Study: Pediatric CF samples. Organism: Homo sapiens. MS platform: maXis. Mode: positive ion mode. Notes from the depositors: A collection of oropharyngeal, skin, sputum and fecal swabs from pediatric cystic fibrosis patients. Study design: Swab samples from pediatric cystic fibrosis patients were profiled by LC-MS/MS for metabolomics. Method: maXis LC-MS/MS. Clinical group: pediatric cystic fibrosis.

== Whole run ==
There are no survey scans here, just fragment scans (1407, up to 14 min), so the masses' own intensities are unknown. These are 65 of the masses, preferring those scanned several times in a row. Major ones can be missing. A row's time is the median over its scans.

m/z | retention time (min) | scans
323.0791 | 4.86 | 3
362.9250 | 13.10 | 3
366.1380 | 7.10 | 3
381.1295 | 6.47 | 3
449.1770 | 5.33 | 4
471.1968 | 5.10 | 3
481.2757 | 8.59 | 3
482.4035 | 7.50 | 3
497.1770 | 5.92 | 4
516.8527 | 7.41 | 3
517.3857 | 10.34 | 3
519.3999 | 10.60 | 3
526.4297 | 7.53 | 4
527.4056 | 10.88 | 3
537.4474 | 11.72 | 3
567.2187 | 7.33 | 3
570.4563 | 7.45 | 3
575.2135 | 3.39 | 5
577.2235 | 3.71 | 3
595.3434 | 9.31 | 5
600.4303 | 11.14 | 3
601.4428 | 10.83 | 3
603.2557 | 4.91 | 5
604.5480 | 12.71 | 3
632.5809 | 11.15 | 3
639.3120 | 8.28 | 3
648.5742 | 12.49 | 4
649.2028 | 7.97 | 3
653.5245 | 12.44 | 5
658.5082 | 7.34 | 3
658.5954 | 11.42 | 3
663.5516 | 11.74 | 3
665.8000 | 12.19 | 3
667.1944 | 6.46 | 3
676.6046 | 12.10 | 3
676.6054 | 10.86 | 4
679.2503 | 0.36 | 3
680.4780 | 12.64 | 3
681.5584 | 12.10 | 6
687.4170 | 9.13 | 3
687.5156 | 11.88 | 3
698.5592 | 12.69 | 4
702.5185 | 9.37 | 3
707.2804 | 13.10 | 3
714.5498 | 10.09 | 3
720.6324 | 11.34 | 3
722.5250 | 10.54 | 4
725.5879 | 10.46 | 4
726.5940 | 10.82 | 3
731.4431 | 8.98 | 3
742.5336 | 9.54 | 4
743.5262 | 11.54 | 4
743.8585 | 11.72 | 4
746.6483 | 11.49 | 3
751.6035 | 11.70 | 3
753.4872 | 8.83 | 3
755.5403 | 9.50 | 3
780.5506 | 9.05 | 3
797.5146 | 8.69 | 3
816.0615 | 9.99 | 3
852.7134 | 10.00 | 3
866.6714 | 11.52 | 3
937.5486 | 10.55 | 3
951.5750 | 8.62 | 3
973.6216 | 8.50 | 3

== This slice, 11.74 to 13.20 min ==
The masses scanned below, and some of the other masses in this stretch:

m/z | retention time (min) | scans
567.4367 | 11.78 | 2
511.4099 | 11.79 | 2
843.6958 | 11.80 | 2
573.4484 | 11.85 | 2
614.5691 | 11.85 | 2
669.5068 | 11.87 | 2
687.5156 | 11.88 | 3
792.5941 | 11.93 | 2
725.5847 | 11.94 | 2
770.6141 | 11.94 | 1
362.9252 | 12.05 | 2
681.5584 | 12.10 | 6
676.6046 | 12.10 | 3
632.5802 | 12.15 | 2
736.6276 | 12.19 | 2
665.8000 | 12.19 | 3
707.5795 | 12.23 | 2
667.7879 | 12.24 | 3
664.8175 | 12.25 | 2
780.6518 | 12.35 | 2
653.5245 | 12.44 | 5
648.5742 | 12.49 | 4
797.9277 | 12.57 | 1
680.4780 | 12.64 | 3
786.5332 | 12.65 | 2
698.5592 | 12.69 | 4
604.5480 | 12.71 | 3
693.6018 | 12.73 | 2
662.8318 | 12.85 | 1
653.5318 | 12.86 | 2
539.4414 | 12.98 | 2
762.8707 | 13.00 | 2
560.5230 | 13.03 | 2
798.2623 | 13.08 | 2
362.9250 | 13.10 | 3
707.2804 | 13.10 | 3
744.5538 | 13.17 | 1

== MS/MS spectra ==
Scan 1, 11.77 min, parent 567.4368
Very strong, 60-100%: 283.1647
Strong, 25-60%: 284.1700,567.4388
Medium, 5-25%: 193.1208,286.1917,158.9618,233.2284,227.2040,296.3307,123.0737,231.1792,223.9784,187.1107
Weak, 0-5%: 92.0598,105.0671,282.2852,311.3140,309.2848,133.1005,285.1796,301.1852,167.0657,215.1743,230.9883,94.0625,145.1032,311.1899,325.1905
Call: Best ion formula, uncertain: C37H59O4+. This scan alone may not settle the call. Some main peaks are unassigned, so the spectrum may be mixed.

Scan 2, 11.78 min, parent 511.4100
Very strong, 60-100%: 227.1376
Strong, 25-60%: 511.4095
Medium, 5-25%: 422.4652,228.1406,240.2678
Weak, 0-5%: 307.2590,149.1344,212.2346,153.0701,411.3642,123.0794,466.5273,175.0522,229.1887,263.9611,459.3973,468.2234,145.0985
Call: Tentative formulas, best first: C29H55N2O5+, score 0.13.

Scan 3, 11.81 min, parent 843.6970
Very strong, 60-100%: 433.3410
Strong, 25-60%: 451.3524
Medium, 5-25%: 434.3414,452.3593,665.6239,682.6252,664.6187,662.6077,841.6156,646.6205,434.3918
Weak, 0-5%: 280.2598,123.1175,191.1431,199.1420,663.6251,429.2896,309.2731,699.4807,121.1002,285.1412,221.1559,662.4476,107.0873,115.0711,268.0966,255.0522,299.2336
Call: Best ion formula, uncertain: C58H92NaO2+.
Fragment ions: 433.3410: C29H46NaO+; 451.3524: C29H48NaO2+; 665.6239: C46H81O2+

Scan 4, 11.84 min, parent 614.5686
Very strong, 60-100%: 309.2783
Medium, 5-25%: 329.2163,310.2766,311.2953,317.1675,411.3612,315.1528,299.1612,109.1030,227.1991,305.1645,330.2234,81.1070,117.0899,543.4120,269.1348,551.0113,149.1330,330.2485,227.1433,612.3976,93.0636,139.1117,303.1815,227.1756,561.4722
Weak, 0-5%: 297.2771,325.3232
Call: Best ion formula, uncertain: C37H76NO5+.
Fragment ions: 117.0899: C6H13O2+; 139.1117: C9H15O+; 149.1330: C11H17+; 227.1991: C14H27O2+; 297.2771: C19H37O2+; 309.2783: C20H37O2+

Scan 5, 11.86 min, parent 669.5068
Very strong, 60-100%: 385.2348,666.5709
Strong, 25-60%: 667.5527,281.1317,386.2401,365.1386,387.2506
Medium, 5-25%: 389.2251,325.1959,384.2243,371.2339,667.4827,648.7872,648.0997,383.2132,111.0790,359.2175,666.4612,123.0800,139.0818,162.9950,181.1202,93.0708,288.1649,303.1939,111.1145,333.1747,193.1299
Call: Best ion formula, uncertain: C42H69O6+. This scan alone may not settle the call.

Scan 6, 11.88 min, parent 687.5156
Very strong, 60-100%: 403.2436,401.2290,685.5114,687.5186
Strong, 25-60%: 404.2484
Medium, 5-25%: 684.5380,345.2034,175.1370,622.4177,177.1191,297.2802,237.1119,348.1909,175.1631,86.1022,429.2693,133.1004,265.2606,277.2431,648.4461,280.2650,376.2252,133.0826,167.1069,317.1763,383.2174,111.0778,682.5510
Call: By mass alone: 167.1069 C10H15O2+, 133.1004 C10H13+.

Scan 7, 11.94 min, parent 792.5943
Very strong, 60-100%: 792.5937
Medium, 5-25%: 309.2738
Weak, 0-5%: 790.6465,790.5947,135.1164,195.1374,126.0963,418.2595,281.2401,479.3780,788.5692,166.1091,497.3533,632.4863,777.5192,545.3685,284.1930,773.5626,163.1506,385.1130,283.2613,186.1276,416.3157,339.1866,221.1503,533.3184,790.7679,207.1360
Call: Composition C44H83NNaO9+; not identified further. Another ion of the same compound would help confirm this.

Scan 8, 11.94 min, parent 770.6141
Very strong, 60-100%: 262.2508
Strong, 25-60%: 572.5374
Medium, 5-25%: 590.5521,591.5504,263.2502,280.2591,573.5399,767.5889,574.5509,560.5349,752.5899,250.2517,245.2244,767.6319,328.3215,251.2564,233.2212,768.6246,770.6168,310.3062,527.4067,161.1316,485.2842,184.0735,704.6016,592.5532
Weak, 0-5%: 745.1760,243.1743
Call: [M+H]+ of HexCer 38:2;O3, C44H83NO9.
Fragment ions: 161.1316: C12H17+; 243.1743: C17H23O+; 245.2244: C18H29+; 250.2517: C17H32N+; 262.2508: C18H32N+; 328.3215: C20H42NO2+; 572.5374: C38H70NO2+; 591.5504: C42H71O+; 704.6016: C40H82NO8+; 770.6168: precursor

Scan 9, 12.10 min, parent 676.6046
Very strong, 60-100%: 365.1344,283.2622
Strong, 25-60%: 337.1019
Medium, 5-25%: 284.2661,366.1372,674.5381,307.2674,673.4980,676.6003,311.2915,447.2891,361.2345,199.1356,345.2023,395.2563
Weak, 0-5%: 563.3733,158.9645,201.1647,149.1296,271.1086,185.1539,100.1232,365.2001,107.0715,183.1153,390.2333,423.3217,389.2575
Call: Best ion formula, uncertain: C39H82NO7+.

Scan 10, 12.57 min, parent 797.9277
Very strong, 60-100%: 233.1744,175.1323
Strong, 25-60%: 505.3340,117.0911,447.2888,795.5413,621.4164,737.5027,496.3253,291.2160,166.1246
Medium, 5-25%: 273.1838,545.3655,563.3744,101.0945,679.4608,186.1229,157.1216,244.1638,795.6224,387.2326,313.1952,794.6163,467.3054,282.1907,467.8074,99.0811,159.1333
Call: By mass alone: 117.0911 C6H13O2+.

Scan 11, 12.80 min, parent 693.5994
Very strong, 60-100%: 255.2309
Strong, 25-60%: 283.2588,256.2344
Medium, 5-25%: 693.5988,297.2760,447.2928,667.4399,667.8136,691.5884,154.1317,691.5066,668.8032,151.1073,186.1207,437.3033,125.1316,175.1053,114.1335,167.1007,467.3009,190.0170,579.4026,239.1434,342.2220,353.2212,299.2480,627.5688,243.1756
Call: By mass alone: 151.1073 C5H15N2O3+, 125.1316 C9H17+.

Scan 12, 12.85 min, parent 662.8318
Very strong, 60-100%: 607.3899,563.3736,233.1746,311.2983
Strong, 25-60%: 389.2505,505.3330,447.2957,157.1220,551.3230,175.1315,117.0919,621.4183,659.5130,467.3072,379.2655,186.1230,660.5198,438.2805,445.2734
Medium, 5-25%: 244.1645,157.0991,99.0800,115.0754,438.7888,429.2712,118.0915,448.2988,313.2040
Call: By mass alone: 157.1220 C9H17O2+, 115.0754 C6H11O2+.

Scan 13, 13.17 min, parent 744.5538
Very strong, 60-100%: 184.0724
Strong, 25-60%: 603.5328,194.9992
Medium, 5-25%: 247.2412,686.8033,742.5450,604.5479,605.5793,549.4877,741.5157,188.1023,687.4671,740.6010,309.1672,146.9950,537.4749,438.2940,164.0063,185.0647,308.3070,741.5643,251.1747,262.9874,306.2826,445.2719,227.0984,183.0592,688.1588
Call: Best ion formula, uncertain: C41H79NO8P+. Class: Glycerophospholipids.
Fragment ions: 184.0724: C5H15NO4P+; 247.2412: C18H31+; 309.1672: C17H25O5+; 445.2719: C23H42O6P+; 549.4877: C35H65O4+; 603.5328: C39H71O4+

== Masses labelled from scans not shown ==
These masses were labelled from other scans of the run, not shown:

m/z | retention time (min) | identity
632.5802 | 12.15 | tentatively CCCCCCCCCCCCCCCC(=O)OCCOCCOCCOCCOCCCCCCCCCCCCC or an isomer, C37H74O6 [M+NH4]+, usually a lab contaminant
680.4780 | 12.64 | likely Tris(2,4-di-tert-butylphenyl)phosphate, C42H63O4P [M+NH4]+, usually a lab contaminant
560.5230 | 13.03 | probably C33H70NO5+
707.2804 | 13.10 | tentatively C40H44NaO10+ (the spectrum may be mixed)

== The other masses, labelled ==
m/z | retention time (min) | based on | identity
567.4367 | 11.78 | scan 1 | tentatively C37H59O4+ (the spectrum may be mixed)
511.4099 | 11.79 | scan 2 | no label
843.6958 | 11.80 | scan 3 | tentatively C58H92NaO2+
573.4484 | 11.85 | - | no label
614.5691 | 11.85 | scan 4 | tentatively C37H76NO5+
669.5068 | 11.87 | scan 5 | tentatively C42H69O6+
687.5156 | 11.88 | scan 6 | no label
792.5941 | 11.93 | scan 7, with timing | probably [M+Na]+ of the molecule that gives 770.6141 (HexCer 38:2;O3)
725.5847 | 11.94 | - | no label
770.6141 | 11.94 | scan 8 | HexCer 38:2;O3, C44H83NO9 [M+H]+
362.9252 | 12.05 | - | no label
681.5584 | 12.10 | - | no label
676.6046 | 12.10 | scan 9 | tentatively C39H82NO7+
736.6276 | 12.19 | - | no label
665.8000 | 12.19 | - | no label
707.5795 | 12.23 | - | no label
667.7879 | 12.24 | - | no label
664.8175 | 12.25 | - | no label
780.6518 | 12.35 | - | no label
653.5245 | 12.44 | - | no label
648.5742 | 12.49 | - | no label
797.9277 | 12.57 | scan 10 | no label
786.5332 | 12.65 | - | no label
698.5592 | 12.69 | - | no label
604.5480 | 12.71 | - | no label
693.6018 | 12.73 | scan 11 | no label
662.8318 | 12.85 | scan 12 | no label
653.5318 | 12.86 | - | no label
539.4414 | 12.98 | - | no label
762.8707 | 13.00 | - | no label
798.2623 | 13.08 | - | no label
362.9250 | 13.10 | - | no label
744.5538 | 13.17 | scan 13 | tentatively C41H79NO8P+

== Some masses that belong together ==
- At 11.94 min, 2 masses probably come from one molecule, HexCer 38:2;O3 (C44H83NO9): 770.6141 [M+H]+ and 792.5941 [M+Na]+.